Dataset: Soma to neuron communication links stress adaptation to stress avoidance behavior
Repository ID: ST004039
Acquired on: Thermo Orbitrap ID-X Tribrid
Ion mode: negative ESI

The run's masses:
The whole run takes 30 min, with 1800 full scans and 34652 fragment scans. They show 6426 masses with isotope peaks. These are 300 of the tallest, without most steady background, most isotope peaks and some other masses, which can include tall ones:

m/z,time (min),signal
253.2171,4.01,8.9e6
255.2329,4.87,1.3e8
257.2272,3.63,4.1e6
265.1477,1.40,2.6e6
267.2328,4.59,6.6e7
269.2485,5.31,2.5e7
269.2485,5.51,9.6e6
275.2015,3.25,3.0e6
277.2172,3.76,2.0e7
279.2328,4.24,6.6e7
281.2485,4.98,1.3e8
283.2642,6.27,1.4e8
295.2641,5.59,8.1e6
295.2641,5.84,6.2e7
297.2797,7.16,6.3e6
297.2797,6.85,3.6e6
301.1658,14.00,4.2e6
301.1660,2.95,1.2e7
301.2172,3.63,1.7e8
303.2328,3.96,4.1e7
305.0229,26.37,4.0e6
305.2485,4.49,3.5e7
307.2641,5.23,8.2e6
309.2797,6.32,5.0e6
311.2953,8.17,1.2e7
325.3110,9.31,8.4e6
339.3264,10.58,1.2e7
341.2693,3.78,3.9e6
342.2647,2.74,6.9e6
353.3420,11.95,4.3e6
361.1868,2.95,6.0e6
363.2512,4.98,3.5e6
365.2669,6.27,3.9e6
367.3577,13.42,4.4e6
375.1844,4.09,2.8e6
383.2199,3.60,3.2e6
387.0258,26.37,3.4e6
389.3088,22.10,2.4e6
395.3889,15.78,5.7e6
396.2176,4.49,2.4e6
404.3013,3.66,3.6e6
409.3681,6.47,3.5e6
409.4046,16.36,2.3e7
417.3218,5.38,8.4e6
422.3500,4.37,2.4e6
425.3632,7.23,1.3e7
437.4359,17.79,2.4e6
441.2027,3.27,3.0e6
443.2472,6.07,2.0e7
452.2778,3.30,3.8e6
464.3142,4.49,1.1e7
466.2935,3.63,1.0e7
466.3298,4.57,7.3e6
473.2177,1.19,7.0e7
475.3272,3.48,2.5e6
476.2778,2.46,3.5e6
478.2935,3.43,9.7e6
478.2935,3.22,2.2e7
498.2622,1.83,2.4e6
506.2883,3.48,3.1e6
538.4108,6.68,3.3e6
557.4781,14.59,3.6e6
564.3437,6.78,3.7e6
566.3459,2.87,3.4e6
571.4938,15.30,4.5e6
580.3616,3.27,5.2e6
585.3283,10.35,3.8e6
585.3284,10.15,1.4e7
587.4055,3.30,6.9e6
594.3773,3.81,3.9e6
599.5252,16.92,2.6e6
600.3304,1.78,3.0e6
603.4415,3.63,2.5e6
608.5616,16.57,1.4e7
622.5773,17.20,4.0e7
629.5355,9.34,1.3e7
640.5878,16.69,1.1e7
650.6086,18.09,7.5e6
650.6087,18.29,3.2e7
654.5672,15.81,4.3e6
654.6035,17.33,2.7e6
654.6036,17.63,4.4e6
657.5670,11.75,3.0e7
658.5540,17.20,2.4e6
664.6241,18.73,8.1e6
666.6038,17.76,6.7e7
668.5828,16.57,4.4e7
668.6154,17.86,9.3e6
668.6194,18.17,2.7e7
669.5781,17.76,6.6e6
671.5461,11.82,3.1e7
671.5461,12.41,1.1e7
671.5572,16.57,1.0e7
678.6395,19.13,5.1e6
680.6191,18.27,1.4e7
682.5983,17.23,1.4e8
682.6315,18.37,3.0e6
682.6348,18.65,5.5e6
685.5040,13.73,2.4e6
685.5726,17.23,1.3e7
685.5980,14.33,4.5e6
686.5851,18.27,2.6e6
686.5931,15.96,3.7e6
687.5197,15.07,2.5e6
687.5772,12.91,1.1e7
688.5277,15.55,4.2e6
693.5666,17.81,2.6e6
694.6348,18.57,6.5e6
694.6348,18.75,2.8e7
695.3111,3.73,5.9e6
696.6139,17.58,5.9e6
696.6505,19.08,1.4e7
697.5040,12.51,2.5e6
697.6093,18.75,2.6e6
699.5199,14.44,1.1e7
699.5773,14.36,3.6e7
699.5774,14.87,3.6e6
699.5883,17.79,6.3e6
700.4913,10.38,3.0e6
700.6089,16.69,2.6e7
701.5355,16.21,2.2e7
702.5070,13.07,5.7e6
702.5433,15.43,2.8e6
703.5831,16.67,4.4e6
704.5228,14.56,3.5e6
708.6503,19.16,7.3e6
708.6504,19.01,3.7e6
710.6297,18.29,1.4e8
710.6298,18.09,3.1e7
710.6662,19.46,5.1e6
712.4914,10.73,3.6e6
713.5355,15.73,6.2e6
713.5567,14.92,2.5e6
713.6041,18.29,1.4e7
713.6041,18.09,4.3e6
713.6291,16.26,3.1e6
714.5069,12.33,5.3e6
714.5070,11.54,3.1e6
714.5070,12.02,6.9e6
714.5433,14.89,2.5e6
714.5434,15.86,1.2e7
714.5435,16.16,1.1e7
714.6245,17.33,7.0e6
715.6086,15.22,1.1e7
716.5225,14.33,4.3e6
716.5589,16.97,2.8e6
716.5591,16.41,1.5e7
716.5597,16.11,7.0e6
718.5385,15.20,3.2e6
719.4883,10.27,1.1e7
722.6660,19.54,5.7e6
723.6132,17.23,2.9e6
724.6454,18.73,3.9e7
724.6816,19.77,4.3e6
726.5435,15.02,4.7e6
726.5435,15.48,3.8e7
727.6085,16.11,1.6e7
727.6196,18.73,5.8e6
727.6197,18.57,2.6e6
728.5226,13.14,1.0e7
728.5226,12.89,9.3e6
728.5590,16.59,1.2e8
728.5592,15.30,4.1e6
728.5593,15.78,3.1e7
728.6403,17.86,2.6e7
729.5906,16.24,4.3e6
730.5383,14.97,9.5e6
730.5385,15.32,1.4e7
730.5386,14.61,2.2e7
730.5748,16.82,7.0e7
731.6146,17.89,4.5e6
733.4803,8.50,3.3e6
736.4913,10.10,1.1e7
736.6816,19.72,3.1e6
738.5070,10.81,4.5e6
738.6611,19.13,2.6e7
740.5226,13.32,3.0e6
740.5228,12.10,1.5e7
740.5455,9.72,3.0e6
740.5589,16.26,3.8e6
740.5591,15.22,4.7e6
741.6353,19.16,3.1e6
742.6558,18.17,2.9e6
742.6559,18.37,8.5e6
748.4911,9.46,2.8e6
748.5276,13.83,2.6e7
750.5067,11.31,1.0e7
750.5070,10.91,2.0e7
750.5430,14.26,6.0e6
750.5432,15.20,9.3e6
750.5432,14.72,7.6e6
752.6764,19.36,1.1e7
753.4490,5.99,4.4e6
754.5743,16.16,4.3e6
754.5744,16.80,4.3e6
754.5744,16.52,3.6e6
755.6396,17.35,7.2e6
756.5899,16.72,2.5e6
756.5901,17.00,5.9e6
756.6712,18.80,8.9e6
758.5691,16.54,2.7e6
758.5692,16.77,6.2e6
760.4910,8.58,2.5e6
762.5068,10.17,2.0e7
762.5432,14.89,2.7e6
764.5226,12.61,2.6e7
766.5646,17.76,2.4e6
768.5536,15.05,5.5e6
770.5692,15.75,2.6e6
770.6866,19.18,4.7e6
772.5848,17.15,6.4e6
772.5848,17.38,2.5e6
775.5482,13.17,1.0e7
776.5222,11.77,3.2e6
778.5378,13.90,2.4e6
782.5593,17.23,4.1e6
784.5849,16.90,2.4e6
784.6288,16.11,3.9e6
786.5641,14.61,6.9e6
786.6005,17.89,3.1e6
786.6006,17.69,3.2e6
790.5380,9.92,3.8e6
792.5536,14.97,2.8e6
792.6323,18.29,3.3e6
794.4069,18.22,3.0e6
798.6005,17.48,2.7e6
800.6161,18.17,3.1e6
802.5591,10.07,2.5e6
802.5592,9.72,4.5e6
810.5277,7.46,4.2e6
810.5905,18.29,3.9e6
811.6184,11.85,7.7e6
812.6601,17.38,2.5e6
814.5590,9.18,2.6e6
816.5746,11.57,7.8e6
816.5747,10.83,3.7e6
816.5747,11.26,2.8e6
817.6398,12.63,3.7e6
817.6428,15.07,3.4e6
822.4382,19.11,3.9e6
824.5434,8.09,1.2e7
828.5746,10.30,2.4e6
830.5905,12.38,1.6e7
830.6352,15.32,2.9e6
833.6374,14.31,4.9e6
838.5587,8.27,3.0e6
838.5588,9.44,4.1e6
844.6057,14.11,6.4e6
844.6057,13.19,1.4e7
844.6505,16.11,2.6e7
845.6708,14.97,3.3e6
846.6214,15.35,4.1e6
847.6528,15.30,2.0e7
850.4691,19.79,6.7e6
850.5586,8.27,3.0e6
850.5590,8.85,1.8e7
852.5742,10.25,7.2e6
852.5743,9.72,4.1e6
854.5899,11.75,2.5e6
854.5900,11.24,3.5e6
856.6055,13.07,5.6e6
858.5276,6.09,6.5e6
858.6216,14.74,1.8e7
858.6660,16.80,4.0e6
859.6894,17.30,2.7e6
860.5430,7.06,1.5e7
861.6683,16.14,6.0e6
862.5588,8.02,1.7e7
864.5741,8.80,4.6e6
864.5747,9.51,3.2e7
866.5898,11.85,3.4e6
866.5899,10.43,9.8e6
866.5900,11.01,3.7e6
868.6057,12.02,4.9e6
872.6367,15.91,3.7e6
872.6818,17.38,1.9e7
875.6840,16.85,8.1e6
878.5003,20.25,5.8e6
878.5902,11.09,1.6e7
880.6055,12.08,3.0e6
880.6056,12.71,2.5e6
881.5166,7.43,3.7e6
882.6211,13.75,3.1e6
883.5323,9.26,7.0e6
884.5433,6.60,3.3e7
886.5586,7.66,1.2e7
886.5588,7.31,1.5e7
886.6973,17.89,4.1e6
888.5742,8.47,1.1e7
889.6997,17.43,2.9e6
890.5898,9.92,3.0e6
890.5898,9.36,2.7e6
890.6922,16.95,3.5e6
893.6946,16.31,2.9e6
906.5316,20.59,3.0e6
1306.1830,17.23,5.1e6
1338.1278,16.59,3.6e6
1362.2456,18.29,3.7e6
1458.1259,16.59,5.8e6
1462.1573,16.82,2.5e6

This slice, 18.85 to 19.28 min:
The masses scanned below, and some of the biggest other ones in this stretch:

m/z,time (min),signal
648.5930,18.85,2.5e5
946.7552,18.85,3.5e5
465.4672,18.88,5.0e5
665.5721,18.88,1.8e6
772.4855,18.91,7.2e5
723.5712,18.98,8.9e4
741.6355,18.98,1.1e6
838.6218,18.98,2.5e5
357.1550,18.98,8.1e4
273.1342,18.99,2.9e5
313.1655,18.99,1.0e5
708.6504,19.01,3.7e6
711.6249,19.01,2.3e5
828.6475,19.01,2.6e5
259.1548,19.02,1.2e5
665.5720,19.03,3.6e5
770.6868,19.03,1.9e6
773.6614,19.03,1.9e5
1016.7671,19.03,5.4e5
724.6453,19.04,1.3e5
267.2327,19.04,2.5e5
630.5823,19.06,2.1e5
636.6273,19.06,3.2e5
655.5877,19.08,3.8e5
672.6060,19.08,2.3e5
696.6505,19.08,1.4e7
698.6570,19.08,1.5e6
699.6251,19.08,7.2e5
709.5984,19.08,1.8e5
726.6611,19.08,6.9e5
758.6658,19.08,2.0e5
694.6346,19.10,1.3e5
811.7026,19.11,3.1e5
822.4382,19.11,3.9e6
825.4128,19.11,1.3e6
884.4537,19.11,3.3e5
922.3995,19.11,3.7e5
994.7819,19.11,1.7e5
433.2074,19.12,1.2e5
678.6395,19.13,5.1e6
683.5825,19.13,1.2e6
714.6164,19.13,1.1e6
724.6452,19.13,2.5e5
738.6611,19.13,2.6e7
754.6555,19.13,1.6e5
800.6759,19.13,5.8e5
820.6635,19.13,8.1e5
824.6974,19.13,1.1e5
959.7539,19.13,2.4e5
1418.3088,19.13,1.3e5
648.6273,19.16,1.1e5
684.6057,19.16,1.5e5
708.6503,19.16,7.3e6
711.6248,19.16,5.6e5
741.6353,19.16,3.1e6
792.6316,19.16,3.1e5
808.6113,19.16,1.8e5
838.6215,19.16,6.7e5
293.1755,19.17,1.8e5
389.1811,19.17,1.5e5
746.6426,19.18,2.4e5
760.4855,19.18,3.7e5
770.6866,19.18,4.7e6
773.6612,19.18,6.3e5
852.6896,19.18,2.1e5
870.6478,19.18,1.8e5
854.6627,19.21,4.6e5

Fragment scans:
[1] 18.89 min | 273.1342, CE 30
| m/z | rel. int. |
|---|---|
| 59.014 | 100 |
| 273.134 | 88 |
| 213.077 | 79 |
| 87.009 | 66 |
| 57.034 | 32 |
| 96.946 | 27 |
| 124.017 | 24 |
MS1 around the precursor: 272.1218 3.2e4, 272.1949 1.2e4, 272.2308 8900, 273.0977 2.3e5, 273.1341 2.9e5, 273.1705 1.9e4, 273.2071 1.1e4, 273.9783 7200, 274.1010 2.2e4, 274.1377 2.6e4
Peaks explained: 213.077 C10H13O5-, 87.009 C3H3O3-, 59.014 C2H3O2-. Ion formula C13H21O6-; adduct and structure open. Confidence 1.00.

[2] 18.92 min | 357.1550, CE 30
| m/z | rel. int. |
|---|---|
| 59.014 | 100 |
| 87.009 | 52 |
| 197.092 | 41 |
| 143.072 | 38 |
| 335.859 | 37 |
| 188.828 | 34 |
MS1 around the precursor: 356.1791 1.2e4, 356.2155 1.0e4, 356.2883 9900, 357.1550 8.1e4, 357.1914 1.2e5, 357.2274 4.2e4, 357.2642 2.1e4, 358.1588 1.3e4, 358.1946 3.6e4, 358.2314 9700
Best ion formula, uncertain: C17H25O8-. This scan alone may not settle the call. Confidence 0.84. The spectrum may be mixed.

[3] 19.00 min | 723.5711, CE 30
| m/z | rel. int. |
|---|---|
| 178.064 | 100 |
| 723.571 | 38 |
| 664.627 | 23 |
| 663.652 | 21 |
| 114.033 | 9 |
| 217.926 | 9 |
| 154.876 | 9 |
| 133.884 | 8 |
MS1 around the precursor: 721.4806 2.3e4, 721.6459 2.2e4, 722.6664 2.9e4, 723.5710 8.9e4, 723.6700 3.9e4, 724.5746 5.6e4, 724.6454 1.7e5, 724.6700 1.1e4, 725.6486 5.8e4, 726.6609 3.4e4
Formula candidates: C50H75O3- 0.36.

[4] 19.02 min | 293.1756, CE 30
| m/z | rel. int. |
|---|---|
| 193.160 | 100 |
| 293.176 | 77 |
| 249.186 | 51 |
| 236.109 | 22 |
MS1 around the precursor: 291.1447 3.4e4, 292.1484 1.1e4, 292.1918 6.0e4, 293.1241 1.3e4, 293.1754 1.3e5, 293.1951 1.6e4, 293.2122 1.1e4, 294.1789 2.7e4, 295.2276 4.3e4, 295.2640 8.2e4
Peaks explained: 249.186 C16H25O2-, 193.160 C13H21O-. C17H25O4-; most likely C17H26O4 as [M-H]-. No structure assigned. Confidence 0.81.

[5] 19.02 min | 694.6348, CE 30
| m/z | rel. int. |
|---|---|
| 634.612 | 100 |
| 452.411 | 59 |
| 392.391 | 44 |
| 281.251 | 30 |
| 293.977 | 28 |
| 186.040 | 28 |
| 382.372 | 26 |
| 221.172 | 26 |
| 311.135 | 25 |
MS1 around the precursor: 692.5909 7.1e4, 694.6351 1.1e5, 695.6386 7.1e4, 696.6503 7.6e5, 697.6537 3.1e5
Ion formula C43H84NO5-; adduct and structure open.

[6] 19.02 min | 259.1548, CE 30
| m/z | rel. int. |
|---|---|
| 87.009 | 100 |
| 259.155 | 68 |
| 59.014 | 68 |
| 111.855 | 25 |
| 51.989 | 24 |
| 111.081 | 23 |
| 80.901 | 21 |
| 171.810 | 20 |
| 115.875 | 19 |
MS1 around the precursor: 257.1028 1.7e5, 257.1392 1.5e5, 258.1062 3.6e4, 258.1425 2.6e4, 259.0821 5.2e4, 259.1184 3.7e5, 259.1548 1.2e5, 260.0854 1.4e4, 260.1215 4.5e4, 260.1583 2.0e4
Ion formula C13H23O5-; adduct and structure open. This scan alone may not settle the call. Confidence 0.98. The spectrum may be mixed.

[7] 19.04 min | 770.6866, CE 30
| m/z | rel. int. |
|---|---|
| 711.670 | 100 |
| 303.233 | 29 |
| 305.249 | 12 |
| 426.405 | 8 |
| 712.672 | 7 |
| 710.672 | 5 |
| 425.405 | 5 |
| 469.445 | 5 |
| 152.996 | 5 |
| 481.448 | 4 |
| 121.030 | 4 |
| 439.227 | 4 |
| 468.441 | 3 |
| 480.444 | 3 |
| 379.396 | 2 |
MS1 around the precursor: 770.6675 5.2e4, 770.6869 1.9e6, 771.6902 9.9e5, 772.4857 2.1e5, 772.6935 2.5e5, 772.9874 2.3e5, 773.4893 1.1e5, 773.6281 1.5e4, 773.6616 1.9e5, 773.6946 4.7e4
Assigned ions: 305.249 C20H33O2-, 303.233 C20H31O2-. Best ion formula, uncertain: C46H92NO7-.

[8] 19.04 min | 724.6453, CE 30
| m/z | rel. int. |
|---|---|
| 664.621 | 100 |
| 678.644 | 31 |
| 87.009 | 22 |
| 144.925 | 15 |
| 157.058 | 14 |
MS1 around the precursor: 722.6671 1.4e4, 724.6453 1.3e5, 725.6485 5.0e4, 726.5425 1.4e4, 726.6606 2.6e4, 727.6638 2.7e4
Best ion formula, uncertain: C44H86NO6-. This scan alone may not settle the call.

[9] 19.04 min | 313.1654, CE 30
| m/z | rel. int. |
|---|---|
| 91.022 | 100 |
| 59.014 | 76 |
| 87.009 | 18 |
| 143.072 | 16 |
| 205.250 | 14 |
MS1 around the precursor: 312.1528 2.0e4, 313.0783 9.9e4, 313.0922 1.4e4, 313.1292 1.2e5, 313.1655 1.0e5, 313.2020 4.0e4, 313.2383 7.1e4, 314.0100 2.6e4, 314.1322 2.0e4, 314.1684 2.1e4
Best ion formula, uncertain: C16H25O6-. This scan alone may not settle the call. The spectrum may be mixed.

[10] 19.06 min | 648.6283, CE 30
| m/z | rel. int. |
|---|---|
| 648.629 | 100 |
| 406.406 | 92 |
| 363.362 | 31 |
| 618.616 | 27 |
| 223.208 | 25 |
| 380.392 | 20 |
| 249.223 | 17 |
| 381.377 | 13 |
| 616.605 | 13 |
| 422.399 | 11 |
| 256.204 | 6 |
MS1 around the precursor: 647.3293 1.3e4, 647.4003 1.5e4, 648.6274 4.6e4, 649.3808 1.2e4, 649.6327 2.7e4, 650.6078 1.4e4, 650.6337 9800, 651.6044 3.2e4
Assigned ions: 406.406 C27H52NO-, 363.362 C25H47O-. Lipid Cer 42:1;O2 (C42H83NO3, [M-H]-); chains and positions are not fixed. Confidence 0.97.

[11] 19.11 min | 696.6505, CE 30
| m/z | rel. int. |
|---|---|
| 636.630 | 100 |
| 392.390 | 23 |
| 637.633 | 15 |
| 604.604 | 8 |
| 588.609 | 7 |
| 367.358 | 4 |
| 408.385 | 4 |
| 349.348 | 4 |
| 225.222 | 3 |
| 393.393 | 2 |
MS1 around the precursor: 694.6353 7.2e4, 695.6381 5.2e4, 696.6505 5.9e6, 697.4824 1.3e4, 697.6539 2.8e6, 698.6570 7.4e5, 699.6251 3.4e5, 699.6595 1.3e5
Assigned ions: 636.630 C41H82NO3-, 604.604 C40H78NO2-, 588.609 C40H78NO-, 392.390 C26H50NO-. Lipid Cer 41:0;O2 (C41H83NO3, [M+CH3COO]-); chains and positions are not fixed. Confidence 0.97.

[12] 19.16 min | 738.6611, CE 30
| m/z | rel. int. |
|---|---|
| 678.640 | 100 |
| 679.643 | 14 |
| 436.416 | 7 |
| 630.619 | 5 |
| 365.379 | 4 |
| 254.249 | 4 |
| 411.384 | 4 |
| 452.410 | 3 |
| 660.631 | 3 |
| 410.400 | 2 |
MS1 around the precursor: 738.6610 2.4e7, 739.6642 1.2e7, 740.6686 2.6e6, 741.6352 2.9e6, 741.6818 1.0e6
Assigned ions: 678.640 C43H84NO4-, 630.619 C42H80NO2-, 436.416 C28H54NO2-, 365.379 C25H49O-. Ion formula C45H88NO6-; adduct and structure open. Confidence 0.99. Likely class: Sphingolipids.

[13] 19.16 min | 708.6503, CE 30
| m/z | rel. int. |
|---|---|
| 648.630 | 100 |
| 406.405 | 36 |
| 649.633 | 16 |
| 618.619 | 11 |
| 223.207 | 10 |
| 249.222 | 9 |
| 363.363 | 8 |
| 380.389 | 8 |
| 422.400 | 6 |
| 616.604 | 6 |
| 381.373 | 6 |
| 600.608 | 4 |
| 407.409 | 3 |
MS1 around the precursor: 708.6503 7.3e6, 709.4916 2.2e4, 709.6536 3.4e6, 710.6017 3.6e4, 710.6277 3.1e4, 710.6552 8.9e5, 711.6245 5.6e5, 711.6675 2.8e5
Assigned ions: 648.630 C42H82NO3-, 406.405 C27H52NO-. C44H86NO5-; most likely C42H83NO3 as [M+CH3COO]-. No structure assigned. Confidence 0.99. Likely class: Sphingolipids.

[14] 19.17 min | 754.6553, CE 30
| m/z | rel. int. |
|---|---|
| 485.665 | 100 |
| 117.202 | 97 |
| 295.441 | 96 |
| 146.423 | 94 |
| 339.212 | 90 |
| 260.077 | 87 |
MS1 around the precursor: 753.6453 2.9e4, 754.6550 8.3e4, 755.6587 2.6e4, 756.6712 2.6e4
Ion formula C45H88NO7-; adduct and structure open. Another ion of the same compound would help confirm this. Some main peaks are unassigned, so the spectrum may be mixed.

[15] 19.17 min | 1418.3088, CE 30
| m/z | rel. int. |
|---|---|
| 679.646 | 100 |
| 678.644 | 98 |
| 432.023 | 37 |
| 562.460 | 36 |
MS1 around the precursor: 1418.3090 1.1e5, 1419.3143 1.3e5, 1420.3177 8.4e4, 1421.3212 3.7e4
Best ion formula, uncertain: C88H173N2O10-. Another ion of the same compound would help confirm this. Some main peaks are unassigned, so the spectrum may be mixed.

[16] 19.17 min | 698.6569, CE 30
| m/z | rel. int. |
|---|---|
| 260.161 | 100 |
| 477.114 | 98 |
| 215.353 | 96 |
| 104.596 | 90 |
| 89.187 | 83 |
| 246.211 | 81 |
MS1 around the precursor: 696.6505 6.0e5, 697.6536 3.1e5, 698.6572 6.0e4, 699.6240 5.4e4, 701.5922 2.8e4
Best ion formula, uncertain: C43H86NO5-. The selected precursor is its M+2 isotope peak.

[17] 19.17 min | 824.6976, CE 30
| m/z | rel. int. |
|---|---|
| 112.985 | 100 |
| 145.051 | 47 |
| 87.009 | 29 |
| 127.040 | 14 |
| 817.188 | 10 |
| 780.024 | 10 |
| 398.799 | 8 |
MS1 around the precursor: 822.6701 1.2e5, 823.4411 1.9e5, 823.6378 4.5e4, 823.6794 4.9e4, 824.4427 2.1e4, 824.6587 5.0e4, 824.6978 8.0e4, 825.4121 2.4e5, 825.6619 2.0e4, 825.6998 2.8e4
Unassigned. The spectrum may be mixed.

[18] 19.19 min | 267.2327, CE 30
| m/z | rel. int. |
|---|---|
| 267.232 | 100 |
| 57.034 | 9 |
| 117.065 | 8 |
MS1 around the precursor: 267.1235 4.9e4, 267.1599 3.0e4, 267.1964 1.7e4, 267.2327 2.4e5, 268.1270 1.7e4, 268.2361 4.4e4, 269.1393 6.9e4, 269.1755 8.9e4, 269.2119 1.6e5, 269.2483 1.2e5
Best ion formula, uncertain: C17H31O2-. Another ion of the same compound would help confirm this. Confidence 0.87.

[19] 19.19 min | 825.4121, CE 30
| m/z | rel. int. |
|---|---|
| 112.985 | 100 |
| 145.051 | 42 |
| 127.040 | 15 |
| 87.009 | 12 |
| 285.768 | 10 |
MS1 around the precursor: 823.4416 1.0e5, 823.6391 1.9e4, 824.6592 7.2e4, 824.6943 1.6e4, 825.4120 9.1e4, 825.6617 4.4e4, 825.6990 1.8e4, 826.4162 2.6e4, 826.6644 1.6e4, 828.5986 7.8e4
Unknown. The spectrum may be mixed.

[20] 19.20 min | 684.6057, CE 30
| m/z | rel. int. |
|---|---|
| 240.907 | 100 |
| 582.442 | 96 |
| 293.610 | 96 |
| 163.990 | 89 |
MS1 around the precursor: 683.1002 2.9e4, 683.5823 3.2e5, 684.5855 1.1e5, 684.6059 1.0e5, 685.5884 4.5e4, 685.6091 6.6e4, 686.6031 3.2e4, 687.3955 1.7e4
Appears at about the same time as scan 10, and together they fit one molecule, C42H83NO3, as [M-H]- there and [M+Cl]- here. That would make the ion C42H83ClNO3-.

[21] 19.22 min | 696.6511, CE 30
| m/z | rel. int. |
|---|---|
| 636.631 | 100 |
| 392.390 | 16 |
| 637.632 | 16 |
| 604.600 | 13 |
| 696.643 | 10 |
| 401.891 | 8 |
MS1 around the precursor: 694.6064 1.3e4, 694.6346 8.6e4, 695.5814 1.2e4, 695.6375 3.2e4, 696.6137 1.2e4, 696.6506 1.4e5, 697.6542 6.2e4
Peaks explained: 636.631 C41H82NO3-, 392.390 C26H50NO-. Lipid Cer 41:0;O2 (C41H83NO3, [M+CH3COO]-); chains and positions are not fixed. Confidence 0.96.

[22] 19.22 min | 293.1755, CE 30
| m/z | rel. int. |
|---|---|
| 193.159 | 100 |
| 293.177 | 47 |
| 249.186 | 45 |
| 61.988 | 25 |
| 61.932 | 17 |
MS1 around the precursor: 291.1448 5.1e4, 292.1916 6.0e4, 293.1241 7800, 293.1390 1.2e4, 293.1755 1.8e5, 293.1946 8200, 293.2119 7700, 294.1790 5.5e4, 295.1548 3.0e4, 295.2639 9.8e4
Assigned product ions: 249.186 C16H25O2-, 193.159 C13H21O-. Ion formula C17H25O4-; adduct and structure open. Confidence 0.99.

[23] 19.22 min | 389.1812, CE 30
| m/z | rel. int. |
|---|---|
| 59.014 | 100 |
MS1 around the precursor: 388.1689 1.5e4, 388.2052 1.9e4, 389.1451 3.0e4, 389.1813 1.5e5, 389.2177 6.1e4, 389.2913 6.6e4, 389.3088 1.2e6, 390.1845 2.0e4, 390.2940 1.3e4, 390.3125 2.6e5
Ion formula C18H29O9-; adduct and structure open. Confidence 0.90.

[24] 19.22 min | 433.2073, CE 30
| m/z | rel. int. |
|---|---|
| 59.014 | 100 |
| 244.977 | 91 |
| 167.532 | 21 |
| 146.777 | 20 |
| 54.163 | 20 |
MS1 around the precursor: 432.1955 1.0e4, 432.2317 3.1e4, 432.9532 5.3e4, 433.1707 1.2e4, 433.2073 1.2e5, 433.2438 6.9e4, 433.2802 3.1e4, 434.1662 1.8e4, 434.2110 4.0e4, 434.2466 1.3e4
Best ion formula, uncertain: C20H33O10-. This scan alone may not settle the call. Some main peaks are unassigned, so the spectrum may be mixed. The spectrum may be mixed.

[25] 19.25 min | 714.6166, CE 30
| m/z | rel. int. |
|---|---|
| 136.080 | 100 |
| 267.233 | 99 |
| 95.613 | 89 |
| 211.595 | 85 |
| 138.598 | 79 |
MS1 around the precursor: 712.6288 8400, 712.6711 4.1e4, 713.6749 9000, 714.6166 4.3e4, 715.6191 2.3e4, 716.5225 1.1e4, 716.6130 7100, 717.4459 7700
Appears at about the same time as scan 12, and together they fit one molecule, C43H85NO4, as [M+CH3COO]- there and [M+Cl]- here. That would make the ion C43H85ClNO4-.

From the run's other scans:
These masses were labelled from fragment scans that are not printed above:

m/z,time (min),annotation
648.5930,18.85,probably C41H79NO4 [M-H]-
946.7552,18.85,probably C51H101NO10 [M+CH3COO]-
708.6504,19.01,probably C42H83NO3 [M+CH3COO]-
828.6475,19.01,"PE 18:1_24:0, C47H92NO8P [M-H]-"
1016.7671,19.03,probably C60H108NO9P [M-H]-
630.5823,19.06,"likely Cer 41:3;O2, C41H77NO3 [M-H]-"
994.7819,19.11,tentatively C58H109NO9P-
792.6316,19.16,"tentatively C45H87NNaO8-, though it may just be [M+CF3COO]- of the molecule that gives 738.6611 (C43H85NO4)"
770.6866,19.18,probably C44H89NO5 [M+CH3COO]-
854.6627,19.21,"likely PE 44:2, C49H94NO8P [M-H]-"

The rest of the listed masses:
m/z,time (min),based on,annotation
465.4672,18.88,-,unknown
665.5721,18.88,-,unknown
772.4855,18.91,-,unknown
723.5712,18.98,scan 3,unknown
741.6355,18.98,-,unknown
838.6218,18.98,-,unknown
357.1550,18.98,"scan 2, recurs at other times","tentatively C17H25O8- (the spectrum may be mixed) (perhaps background, or a peak's tail)"
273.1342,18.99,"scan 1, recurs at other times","C13H21O6- (perhaps background, or a peak's tail)"
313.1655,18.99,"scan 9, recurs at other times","tentatively C16H25O6- (the spectrum may be mixed) (perhaps background, or a peak's tail)"
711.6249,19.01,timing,probably [M+NO3]- of the molecule that gives 708.6504 (C42H83NO3)
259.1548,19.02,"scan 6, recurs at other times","probably C13H23O5- (the spectrum may be mixed) (perhaps background, or a peak's tail)"
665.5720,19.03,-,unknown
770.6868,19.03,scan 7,tentatively C46H92NO7-
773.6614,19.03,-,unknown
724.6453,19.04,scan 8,tentatively C44H86NO6-
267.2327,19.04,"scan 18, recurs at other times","tentatively C17H31O2- (perhaps background, or a peak's tail)"
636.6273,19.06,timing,probably [M-H]- of the molecule that gives 696.6505 (Cer 41:0;O2)
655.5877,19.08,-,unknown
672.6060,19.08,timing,probably [M+Cl]- of the molecule that gives 696.6505 (Cer 41:0;O2)
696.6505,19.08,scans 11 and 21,"Cer 41:0;O2, C41H83NO3 [M+CH3COO]-"
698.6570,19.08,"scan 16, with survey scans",probably an isotope peak of 696.6505
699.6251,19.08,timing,probably [M+NO3]- of the molecule that gives 696.6505 (Cer 41:0;O2)
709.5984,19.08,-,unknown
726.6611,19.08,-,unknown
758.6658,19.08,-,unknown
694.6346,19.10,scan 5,probably C43H84NO5-
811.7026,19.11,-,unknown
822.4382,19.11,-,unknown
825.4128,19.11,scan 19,unknown
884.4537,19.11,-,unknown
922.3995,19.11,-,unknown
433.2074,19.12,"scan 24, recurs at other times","tentatively C20H33O10- (the spectrum may be mixed) (perhaps background, or a peak's tail)"
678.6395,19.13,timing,probably [M-H]- of the molecule that gives 738.6611 (C43H85NO4)
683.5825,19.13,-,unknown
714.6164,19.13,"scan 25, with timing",probably [M+Cl]- of the molecule that gives 738.6611 (C43H85NO4)
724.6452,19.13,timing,probably [M+HCOO]- of the molecule that gives 738.6611 (C43H85NO4)
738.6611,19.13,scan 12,"C45H88NO6-, which with 678.6395, 724.6452, 714.6164 and 741.6353 fits [M+CH3COO]- of C43H85NO4"
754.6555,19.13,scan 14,probably C45H88NO7- (the spectrum may be mixed)
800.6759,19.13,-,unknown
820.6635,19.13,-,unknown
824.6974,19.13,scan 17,unknown
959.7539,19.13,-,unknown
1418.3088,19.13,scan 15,tentatively C88H173N2O10- (the spectrum may be mixed)
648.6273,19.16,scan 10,"Cer 42:1;O2, C42H83NO3 [M-H]-"
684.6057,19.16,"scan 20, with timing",probably [M+Cl]- of the molecule that gives 648.6273 (Cer 42:1;O2)
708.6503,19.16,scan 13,probably C42H83NO3 [M+CH3COO]-
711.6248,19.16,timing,probably [M+NO3]- of the molecule that gives 648.6273 (Cer 42:1;O2)
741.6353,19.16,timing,probably [M+NO3]- of the molecule that gives 738.6611 (C43H85NO4)
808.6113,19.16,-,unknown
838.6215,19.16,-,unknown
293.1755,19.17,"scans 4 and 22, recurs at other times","probably C17H26O4 [M-H]- (perhaps background, or a peak's tail)"
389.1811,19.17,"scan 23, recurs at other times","C18H29O9- (perhaps background, or a peak's tail)"
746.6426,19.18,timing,probably [M+Cl]- of the molecule that gives 770.6866 (C44H89NO5)
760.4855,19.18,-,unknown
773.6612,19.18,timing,probably [M+NO3]- of the molecule that gives 770.6866 (C44H89NO5)
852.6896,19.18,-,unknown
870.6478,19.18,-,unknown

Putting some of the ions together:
- At 19.01 min, 2 masses probably come from one molecule, C42H83NO3: 708.6504 [M+CH3COO]- and 711.6249 [M+NO3]-.
- At 19.08 min, 4 masses probably come from one molecule, Cer 41:0;O2 (C41H83NO3): 696.6505 [M+CH3COO]-, 636.6273 [M-H]-, 672.6060 [M+Cl]- and 699.6251 [M+NO3]-.
- At 19.13 min, 5 masses probably come from one molecule, C43H85NO4: 738.6611 [M+CH3COO]-, 678.6395 [M-H]-, 724.6452 [M+HCOO]-, 714.6164 [M+Cl]- and 741.6353 [M+NO3]-.
- At 19.16 min, 3 masses probably come from one molecule, Cer 42:1;O2 (C42H83NO3): 648.6273 [M-H]-, 684.6057 [M+Cl]- and 711.6248 [M+NO3]-.
- At 19.18 min, 3 masses probably come from one molecule, C44H89NO5: 770.6866 [M+CH3COO]-, 746.6426 [M+Cl]- and 773.6612 [M+NO3]-.